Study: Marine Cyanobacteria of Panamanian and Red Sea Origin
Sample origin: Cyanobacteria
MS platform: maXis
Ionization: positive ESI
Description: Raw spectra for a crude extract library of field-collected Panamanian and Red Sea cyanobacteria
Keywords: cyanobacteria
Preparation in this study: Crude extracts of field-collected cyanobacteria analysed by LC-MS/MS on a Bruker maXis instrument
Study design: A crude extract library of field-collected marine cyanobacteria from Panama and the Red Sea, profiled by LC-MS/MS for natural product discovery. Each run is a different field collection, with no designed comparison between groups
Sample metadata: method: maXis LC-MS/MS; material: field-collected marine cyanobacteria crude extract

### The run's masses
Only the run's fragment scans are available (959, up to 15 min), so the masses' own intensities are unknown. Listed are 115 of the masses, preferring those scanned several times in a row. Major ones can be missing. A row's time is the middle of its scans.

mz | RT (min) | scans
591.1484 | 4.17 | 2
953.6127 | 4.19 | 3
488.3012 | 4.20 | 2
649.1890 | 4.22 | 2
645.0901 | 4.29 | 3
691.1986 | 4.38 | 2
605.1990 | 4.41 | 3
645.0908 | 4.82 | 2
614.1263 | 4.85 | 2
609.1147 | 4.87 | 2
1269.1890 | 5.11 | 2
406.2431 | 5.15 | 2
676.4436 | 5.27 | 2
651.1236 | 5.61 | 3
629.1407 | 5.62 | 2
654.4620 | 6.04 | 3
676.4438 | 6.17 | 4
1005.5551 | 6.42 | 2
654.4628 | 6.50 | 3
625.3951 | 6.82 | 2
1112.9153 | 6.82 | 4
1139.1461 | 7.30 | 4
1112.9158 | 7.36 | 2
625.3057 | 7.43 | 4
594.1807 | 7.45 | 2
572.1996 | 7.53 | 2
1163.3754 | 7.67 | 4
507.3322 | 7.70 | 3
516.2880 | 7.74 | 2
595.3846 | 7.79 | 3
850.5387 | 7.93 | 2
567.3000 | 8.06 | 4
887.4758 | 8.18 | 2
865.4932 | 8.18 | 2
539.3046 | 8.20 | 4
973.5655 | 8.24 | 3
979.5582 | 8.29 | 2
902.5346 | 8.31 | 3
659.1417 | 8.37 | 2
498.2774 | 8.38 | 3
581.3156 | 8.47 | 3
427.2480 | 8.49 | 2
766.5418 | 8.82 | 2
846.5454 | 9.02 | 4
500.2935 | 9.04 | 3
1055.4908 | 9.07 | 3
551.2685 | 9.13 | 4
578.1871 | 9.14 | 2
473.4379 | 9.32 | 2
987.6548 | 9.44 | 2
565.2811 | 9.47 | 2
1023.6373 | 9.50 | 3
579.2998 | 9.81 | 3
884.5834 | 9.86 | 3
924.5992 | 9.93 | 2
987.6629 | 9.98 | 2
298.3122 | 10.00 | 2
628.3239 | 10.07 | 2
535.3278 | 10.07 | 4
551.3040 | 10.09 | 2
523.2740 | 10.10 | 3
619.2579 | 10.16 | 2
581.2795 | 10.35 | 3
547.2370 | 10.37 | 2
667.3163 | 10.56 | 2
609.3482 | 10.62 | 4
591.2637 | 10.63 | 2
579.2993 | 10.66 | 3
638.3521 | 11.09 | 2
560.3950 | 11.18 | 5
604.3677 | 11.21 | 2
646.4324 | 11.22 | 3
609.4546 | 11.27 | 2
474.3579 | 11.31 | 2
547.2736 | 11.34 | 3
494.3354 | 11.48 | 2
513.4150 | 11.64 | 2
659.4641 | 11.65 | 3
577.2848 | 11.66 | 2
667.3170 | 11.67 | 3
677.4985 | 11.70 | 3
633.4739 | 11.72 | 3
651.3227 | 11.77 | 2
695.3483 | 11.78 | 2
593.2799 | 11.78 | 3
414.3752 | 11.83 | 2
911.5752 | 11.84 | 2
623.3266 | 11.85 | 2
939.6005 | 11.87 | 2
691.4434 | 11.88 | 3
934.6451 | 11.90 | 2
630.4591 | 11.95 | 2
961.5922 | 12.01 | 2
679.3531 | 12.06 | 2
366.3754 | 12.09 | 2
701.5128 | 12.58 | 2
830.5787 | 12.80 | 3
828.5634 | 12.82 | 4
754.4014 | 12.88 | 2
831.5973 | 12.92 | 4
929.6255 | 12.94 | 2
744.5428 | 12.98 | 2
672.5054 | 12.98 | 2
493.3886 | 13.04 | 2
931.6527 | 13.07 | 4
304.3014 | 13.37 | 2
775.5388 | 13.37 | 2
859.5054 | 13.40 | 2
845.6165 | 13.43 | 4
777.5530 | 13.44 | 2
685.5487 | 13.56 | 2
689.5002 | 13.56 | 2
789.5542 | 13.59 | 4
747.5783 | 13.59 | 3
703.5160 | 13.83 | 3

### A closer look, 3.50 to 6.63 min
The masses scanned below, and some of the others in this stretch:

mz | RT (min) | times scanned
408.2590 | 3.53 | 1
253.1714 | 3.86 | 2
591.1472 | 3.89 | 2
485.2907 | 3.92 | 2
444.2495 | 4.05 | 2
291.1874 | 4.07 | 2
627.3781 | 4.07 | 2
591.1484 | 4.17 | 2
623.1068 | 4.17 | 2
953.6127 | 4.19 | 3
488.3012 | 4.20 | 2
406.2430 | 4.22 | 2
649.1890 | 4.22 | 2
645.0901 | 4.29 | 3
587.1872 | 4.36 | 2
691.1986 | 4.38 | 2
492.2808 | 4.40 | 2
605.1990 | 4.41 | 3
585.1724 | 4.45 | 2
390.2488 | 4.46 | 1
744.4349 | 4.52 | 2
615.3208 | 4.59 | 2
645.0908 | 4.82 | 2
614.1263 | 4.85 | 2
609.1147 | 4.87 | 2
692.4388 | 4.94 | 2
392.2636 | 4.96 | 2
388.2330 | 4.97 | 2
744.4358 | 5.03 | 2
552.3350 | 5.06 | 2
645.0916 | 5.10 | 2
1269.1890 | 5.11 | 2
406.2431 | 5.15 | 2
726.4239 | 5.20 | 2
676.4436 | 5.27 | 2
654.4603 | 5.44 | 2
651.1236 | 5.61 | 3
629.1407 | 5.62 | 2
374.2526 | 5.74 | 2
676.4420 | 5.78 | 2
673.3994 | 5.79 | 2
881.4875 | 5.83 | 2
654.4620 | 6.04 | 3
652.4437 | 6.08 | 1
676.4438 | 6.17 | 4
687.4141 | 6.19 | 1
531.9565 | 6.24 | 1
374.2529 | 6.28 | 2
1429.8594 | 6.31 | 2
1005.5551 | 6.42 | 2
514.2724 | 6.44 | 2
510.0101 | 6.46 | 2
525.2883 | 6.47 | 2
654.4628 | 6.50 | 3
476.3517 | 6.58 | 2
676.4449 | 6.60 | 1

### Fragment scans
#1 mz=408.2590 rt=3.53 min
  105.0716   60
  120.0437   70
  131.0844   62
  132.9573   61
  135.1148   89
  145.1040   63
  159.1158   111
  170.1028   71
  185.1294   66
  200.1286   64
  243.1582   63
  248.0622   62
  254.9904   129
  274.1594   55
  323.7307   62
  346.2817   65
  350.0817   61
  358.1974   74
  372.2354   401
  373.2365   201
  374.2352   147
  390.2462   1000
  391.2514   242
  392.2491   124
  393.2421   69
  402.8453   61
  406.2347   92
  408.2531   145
Ion formula probably C23H38NO3S+. (p = 0.59).
Peak assignments: 120.0437: C7H6NO+ | 131.0844: C10H11+ | 145.1040: C8H17S+ | 159.1158: C12H15+ | 200.1286: C10H18NO3+ | 372.2354: C23H34NOS+ | 390.2462: C23H36NO2S+ | 408.2531: precursor

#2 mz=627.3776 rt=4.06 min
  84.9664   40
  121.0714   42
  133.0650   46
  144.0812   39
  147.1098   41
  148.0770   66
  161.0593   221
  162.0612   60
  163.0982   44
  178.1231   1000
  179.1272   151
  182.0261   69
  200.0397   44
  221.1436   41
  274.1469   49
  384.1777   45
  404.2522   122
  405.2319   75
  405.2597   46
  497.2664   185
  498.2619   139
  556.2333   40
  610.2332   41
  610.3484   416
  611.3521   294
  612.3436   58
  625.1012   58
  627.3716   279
Composition C34H51N4O7+; not identified further. (p = 0.97).
Peak assignments: 133.0650: C9H9O+ | 148.0770: C9H10NO+ | 161.0593: C10H9O2+ | 178.1231: C11H16NO+ | 404.2522: C22H34N3O4+ | 610.3484: C34H48N3O7+ | 627.3716: precursor

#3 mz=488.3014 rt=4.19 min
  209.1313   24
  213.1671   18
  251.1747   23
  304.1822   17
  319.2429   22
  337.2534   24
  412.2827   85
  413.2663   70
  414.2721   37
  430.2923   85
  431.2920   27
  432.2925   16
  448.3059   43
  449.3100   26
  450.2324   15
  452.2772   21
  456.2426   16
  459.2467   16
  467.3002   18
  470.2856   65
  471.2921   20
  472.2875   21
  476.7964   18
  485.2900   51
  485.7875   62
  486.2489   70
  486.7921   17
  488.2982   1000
[M+Na]+ of C26H43NO6; a weak lead is glycocholic acid, CC(CCC(=O)NCC(=O)O)C1CCC2C3C(O)CC4CC(O)CCC4(C)C3CC(O)C12C or something close to it. (p = 0.60). Class: Steroids and steroid derivatives.
Peak assignments: 413.2663: C24H38NaO4+ | 470.2856: C26H41NNaO5+ | 488.2982: precursor

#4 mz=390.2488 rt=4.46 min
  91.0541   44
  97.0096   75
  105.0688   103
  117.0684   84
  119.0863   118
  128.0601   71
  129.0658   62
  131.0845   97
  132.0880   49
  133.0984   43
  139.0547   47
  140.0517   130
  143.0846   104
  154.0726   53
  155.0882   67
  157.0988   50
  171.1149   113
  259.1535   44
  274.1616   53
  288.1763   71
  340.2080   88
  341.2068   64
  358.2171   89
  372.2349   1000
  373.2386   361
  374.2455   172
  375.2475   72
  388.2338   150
Ion formula probably C23H36NO2S+. (p = 0.51).
Peak assignments: 91.0541: C7H7+ | 97.0096: C5H5S+ | 105.0688: C8H9+ | 117.0684: C9H9+ | 119.0863: C9H11+ | 131.0845: C10H11+ | 139.0547: C11H7+ | 140.0517: C7H10NS+ | 143.0846: C11H11+ | 155.0882: C9H15S+ | 171.1149: C13H15+ | 259.1535: C17H23S+ | 274.1616: C17H24NS+ | 288.1763: C18H26NS+ | 340.2080: C22H30NS+ | 358.2171: C22H32NOS+ | 372.2349: C23H34NOS+

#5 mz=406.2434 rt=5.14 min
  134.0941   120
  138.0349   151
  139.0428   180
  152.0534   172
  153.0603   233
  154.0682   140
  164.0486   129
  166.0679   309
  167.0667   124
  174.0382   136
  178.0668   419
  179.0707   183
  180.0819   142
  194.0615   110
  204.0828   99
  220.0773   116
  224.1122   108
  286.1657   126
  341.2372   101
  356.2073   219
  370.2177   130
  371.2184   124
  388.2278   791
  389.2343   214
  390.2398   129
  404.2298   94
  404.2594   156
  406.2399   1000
Likely formula C23H35NO3S ([M+H]+, ion C23H36NO3S+). This scan alone may not settle the call. (p = 0.73).
Peak assignments: 139.0428: C4H11O3S+ | 152.0534: C8H10NS+ | 154.0682: C8H12NS+ | 166.0679: C9H12NS+ | 174.0382: C10H8NS+ | 180.0819: C13H10N+ | 224.1122: C12H18NOS+ | 286.1657: C18H24NS+ | 356.2073: C22H30NOS+ | 370.2177: C23H32NOS+ | 388.2278: C23H34NO2S+ | 406.2399: precursor

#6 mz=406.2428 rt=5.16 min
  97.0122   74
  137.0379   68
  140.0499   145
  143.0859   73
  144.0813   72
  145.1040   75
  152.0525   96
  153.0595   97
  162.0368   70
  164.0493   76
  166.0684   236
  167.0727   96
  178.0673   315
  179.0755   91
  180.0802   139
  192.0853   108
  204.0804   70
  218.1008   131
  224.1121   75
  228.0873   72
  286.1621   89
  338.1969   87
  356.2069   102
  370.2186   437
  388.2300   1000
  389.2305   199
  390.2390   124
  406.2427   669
Likely formula C23H35NO3S ([M+H]+, ion C23H36NO3S+). (p = 0.74).
Peak assignments: 97.0122: C5H5S+ | 140.0499: C10H6N+ | 143.0859: C11H11+ | 144.0813: C10H10N+ | 145.1040: C8H17S+ | 152.0525: C8H10NS+ | 153.0595: C5H13O3S+ | 162.0368: C9H8NS+ | 166.0684: C9H12NS+ | 179.0755: C7H15O3S+ | 180.0802: C13H10N+ | 192.0853: C11H14NS+ | 204.0804: C15H10N+ | 218.1008: C13H16NS+ | 224.1121: C12H18NOS+ | 286.1621: C18H24NS+ | 338.1969: C22H28NS+ | 356.2069: C22H30NOS+ | 370.2186: C23H32NOS+ | 388.2300: C23H34NO2S+

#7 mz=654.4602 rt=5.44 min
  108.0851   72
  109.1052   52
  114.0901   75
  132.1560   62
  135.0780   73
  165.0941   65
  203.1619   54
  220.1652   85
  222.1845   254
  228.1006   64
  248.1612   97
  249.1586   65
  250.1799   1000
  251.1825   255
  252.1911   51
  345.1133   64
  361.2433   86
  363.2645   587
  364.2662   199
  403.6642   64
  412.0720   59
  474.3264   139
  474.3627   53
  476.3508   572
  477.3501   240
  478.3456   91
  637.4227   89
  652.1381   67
[M+H]+ of C37H59N5O5; a weak lead is dragonamide A, C#CCCCCC(C)C(=O)N(C)C(C(=O)N(C)C(C(=O)N(C)C(C(=O)N(C)C(Cc1ccccc1)C(N)=O)C(C)C)C(C)C)C(C)C or something close to it. (p = 0.52). Class: Carboxylic acids and derivatives.
Ranked candidates for C37H59N5O5 [M+H]+: dragonamide A, C#CCCCCC(C)C(=O)N(C)C(C(=O)N(C)C(C(=O)N(C)C(C(=O)N(C)C(Cc1ccccc1)C(N)=O)C(C)C)C(C)C)C(C)C (0.42) | other (0.58)
Peak assignments: 135.0780: C4H11N2O3+ | 220.1652: C9H22N3O3+ | 222.1845: C14H24NO+ | 248.1612: C10H22N3O4+ | 250.1799: C15H24NO2+ | 252.1911: C10H26N3O4+ | 361.2433: C16H33N4O5+

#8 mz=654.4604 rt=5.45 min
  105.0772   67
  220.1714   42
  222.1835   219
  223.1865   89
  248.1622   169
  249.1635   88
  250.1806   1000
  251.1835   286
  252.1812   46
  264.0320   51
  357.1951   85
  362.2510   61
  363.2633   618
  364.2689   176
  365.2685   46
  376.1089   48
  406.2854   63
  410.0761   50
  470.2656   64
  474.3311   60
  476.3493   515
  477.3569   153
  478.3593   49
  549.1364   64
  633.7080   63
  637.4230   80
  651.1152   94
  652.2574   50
[M+H]+ of C37H59N5O5; a weak lead is dragonamide A, C#CCCCCC(C)C(=O)N(C)C(C(=O)N(C)C(C(=O)N(C)C(C(=O)N(C)C(Cc1ccccc1)C(N)=O)C(C)C)C(C)C)C(C)C or something close to it. (p = 0.52). Class: Carboxylic acids and derivatives.
Ranked candidates for C37H59N5O5 [M+H]+: dragonamide A, C#CCCCCC(C)C(=O)N(C)C(C(=O)N(C)C(C(=O)N(C)C(C(=O)N(C)C(Cc1ccccc1)C(N)=O)C(C)C)C(C)C)C(C)C (0.42) | other (0.58)
Peak assignments: 220.1714: C14H22NO+ | 249.1635: C19H21+ | 250.1806: C15H24NO2+ | 470.2656: C26H36N3O5+ | 474.3311: C27H44N3O4+

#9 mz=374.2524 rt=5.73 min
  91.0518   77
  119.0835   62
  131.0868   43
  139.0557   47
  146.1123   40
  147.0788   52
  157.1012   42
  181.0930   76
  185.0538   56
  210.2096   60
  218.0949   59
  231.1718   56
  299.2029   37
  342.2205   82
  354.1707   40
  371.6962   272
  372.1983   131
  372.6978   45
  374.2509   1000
Ion formula probably C23H36NOS+. This scan alone may not settle the call.

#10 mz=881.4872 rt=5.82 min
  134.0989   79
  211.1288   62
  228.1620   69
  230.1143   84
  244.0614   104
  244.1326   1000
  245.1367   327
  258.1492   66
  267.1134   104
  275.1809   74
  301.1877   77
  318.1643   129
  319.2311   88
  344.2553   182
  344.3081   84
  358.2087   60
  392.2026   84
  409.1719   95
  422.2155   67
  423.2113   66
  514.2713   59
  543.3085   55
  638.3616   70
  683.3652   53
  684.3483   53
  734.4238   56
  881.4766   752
Ion formula probably C46H69N6O9S+. (p = 0.58).
Ranked candidates for C46H68N6O9S [M+H]+: Carriebowmide, CCCC1NC(=O)C(C)NC(=O)C(CC(C)C)N(C)C(=O)C(Cc2ccccc2)NC(=O)C(CC[S+](C)[O-])NC(=O)C(Cc2ccccc2)N(C)C(=O)C(C(C)C)OC(=O)C1C (0.38) | other (0.62)
Peak assignments: 134.0989: C6H16NS+ | 230.1143: C9H16N3O4+ | 244.1326: C15H18NO2+ | 258.1492: C16H20NO2+ | 881.4766: precursor

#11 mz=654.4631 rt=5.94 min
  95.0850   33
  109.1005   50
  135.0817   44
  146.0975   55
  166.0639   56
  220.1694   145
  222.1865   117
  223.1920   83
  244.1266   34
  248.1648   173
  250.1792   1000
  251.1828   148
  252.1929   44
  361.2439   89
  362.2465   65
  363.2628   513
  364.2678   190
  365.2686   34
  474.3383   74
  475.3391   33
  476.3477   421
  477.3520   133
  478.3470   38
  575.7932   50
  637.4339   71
[M+H]+ of C37H59N5O5; a weak lead is dragonamide A, C#CCCCCC(C)C(=O)N(C)C(C(=O)N(C)C(C(=O)N(C)C(C(=O)N(C)C(Cc1ccccc1)C(N)=O)C(C)C)C(C)C)C(C)C or something close to it. (p = 0.52). Class: Carboxylic acids and derivatives.
Ranked candidates for C37H59N5O5 [M+H]+: dragonamide A, C#CCCCCC(C)C(=O)N(C)C(C(=O)N(C)C(C(=O)N(C)C(C(=O)N(C)C(Cc1ccccc1)C(N)=O)C(C)C)C(C)C)C(C)C (0.43) | other (0.57)
Peak assignments: 109.1005: C8H13+ | 135.0817: C9H11O+ | 146.0975: C10H12N+ | 166.0639: C12H8N+ | 220.1694: C14H22NO+ | 222.1865: C14H24NO+ | 223.1920: C12H23N4+ | 248.1648: C15H22NO2+ | 361.2439: C16H33N4O5+ | 637.4339: C37H57N4O5+

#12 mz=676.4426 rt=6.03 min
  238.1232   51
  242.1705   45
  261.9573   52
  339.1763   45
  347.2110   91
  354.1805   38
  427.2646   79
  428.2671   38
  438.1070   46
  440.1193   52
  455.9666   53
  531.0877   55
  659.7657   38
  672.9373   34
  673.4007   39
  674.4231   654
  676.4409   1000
Composition C37H59N5NaO5+; not identified further. Another ion of the same compound would help confirm this.

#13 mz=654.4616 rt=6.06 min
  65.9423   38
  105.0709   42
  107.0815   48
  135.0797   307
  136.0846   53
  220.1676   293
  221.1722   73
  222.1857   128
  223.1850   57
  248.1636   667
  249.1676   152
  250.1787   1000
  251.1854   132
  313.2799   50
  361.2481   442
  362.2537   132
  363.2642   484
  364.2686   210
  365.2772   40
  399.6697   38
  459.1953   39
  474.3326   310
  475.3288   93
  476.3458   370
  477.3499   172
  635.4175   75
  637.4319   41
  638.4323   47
Likely formula C37H59N5O5 ([M+H]+, ion C37H60N5O5+). (p = 0.75). Class: Carboxylic acids and derivatives.
Ranked candidates: dragonamide A, C#CCCCCC(C)C(=O)N(C)C(C(=O)N(C)C(C(=O)N(C)C(C(=O)N(C)C(Cc1ccccc1)C(N)=O)C(C)C)C(C)C)C(C)C as [M+H]+ (0.18) | C#CCCCC=C(C)C(=O)N(C)C(C(=O)N(C)C(C(=O)N(C)C(C(=O)N(C)C(C=O)Cc1ccccc1)C(C)C)C(C)C)C(C)C as [M+NH4]+ (in silico) (0.05) | other (0.77)
Peak assignments: 105.0709: C8H9+ | 107.0815: C3H11N2O2+ | 135.0797: C9H11O+ | 222.1857: C14H24NO+ | 248.1636: C15H22NO2+ | 476.3458: C27H46N3O4+ | 637.4319: C37H57N4O5+ | 638.4323: C36H56N5O5+

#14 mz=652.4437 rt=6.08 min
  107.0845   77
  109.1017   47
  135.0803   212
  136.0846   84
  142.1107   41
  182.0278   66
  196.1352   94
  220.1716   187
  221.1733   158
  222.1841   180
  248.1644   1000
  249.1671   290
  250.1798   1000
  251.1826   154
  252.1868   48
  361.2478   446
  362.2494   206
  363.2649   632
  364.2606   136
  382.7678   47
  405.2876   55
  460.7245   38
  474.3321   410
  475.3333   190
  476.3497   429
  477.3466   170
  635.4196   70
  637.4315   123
Likely formula C37H57N5O5 ([M+H]+, ion C37H58N5O5+). (p = 0.70).
Ranked candidates for C37H57N5O5 [M+H]+: Dragonamide E, C#CCCCC=C(C)C(=O)N(C)C(C(=O)N(C)C(C(=O)N(C)C(C(=O)N(C)C(Cc1ccccc1)C(N)=O)C(C)C)C(C)C)C(C)C (0.38) | other (0.62)
Peak assignments: 107.0845: C8H11+ | 109.1017: C8H13+ | 135.0803: C9H11O+ | 196.1352: C11H18NO2+ | 220.1716: C14H22NO+ | 222.1841: C14H24NO+ | 248.1644: C15H22NO2+ | 250.1798: C15H24NO2+ | 635.4196: C37H55N4O5+

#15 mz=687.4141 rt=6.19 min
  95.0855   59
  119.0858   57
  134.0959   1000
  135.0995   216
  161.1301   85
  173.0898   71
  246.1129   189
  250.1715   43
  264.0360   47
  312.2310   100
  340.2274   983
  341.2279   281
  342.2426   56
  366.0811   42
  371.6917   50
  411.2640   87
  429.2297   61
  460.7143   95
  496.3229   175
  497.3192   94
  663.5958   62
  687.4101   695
Likely formula C40H54N4O6 ([M+H]+, ion C40H55N4O6+). (p = 0.85). Class: Carboxylic acids and derivatives.
Peak assignments: 95.0855: C7H11+ | 119.0858: C9H11+ | 134.0959: C9H12N+ | 161.1301: C7H17N2O2+ | 246.1129: C14H16NO3+ | 340.2274: C22H30NO2+ | 687.4101: precursor

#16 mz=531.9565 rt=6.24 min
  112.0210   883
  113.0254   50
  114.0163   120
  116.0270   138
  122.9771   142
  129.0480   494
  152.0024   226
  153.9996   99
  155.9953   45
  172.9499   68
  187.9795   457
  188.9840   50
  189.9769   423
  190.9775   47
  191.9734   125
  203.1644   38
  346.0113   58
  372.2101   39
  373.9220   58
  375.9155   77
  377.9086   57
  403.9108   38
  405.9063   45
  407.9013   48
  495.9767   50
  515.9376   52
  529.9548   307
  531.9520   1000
Ion formula probably C15H15BrN7O4S3+. (p = 0.51).
Peak assignments: 112.0210: C5H6NS+ | 116.0270: C3H6N3S+ | 129.0480: C5H9N2S+ | 155.9953: C6H6NS2+ | 531.9520: precursor

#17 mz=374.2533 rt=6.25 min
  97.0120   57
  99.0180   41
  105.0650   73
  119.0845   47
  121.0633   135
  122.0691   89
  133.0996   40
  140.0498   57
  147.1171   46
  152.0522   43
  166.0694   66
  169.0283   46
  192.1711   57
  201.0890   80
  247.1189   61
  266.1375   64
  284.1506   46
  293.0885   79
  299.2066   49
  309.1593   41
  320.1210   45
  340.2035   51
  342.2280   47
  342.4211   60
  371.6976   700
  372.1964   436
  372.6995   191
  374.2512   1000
Ion formula probably C23H36NOS+. This scan alone may not settle the call. Much of the strong signal is not assigned to this ion.

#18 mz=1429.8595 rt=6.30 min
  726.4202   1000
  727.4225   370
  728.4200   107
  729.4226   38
Composition C80H114N10NaO12+; not identified further. Another ion of the same compound would help confirm this. Much of the strong signal is not assigned to this ion.

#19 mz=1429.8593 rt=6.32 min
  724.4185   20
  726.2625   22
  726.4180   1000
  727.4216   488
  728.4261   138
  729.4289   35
Composition C80H114N10NaO12+; not identified further. Another ion of the same compound would help confirm this. Much of the strong signal is not assigned to this ion.

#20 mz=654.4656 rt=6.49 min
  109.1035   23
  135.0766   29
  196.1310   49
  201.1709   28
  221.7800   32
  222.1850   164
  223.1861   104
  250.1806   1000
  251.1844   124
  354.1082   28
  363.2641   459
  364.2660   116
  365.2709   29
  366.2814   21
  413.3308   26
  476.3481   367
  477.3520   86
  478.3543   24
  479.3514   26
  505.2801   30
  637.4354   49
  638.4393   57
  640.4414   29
[M+H]+ of C37H59N5O5; a weak lead is dragonamide A, C#CCCCCC(C)C(=O)N(C)C(C(=O)N(C)C(C(=O)N(C)C(C(=O)N(C)C(Cc1ccccc1)C(N)=O)C(C)C)C(C)C)C(C)C or something close to it. (p = 0.52). Class: Carboxylic acids and derivatives.
Ranked candidates for C37H59N5O5 [M+H]+: dragonamide A, C#CCCCCC(C)C(=O)N(C)C(C(=O)N(C)C(C(=O)N(C)C(C(=O)N(C)C(Cc1ccccc1)C(N)=O)C(C)C)C(C)C)C(C)C (0.43) | other (0.57)
Peak assignments: 222.1850: C14H24NO+ | 250.1806: C15H24NO2+ | 637.4354: C37H57N4O5+

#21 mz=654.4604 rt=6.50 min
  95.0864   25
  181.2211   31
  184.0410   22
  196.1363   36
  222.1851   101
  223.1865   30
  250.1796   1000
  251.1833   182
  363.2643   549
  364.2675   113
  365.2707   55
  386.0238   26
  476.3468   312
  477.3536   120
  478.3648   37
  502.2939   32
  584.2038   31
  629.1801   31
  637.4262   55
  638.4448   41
[M+H]+ of C37H59N5O5; a weak lead is dragonamide A, C#CCCCCC(C)C(=O)N(C)C(C(=O)N(C)C(C(=O)N(C)C(C(=O)N(C)C(Cc1ccccc1)C(N)=O)C(C)C)C(C)C)C(C)C or something close to it. (p = 0.52). Class: Carboxylic acids and derivatives.
Ranked candidates for C37H59N5O5 [M+H]+: dragonamide A, C#CCCCCC(C)C(=O)N(C)C(C(=O)N(C)C(C(=O)N(C)C(C(=O)N(C)C(Cc1ccccc1)C(N)=O)C(C)C)C(C)C)C(C)C (0.43) | other (0.57)
Peak assignments: 222.1851: C14H24NO+ | 250.1796: C15H24NO2+ | 637.4262: C37H57N4O5+

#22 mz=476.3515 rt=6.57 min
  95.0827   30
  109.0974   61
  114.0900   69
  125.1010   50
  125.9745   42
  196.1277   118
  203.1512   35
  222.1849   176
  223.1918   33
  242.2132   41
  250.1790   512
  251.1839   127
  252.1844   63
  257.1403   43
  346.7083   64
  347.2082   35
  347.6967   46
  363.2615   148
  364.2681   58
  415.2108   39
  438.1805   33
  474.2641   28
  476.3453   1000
Likely formula C27H45N3O4 ([M+H]+, ion C27H46N3O4+). (p = 0.86).
Ranked candidates for C27H45N3O4 [M+H]+: C#CCCCCC(C)C(=O)N(C)C(C(=O)N(C)C(C(=O)N1CCCC1C(C)=O)C(C)C)C(C)C (in silico) (0.21) | other (0.79)
Peak assignments: 114.0900: C6H12NO+ | 196.1277: C6H18N3O4+ | 222.1849: C14H24NO+ | 242.2132: C14H28NO2+ | 363.2615: C21H35N2O3+ | 476.3453: precursor

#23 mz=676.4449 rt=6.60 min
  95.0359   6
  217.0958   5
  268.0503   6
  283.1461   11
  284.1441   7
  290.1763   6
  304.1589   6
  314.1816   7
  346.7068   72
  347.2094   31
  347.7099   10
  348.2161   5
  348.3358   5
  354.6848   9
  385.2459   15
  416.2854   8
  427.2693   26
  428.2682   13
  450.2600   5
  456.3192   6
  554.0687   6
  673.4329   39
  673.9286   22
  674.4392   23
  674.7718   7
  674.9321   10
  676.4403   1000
Composition C37H59N5NaO5+; not identified further. Another ion of the same compound would help confirm this.

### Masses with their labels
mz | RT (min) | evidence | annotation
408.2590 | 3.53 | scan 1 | tentatively C23H38NO3S+
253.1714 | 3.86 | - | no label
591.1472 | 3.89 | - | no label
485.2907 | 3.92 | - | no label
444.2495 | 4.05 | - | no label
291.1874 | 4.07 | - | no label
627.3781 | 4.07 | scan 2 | C34H51N4O7+
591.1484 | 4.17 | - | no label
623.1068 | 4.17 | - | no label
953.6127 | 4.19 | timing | probably [2M+Na]+ of the molecule that gives 488.3012 (tentatively glycocholic acid or an isomer)
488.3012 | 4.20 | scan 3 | tentatively glycocholic acid or an isomer, C26H43NO6 [M+Na]+
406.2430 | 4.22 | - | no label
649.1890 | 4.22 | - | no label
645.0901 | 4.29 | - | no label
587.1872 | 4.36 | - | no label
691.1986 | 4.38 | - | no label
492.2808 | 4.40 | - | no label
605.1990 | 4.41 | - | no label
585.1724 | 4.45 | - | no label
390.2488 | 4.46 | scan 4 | tentatively C23H36NO2S+
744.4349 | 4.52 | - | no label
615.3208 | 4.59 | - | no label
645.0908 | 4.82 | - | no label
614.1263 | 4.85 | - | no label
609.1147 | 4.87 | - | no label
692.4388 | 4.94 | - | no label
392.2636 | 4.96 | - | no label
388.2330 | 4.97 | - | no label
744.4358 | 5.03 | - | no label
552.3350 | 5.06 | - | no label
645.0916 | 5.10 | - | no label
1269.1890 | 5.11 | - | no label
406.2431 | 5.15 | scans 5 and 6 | probably C23H35NO3S [M+H]+
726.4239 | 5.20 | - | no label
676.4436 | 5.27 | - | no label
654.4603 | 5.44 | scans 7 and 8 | tentatively dragonamide A or an isomer, C37H59N5O5 [M+H]+
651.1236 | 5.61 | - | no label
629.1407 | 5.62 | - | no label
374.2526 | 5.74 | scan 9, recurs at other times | tentatively C23H36NOS+ (perhaps background, or a peak's tail)
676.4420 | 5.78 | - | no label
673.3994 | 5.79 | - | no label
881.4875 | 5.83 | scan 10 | tentatively C46H69N6O9S+
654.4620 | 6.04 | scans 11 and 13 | tentatively dragonamide A or an isomer, C37H59N5O5 [M+H]+
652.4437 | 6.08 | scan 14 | probably C37H57N5O5 [M+H]+
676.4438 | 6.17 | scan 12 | probably C37H59N5NaO5+
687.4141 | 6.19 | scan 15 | probably C40H54N4O6 [M+H]+
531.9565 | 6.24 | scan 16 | tentatively C15H15BrN7O4S3+
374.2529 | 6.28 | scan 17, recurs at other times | tentatively C23H36NOS+ (the spectrum may be mixed) (perhaps background, or a peak's tail)
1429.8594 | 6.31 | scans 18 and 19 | probably C80H114N10NaO12+ (the spectrum may be mixed)
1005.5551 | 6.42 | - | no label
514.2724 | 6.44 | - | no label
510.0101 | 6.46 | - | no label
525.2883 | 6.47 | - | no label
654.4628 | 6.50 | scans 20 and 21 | tentatively dragonamide A or an isomer, C37H59N5O5 [M+H]+
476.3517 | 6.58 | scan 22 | probably C27H45N3O4 [M+H]+
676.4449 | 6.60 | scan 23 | probably C37H59N5NaO5+

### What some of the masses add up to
- At 4.20 min, 2 masses probably come from one molecule, tentatively glycocholic acid or an isomer (C26H43NO6): 488.3012 [M+Na]+ and 953.6127 [2M+Na]+.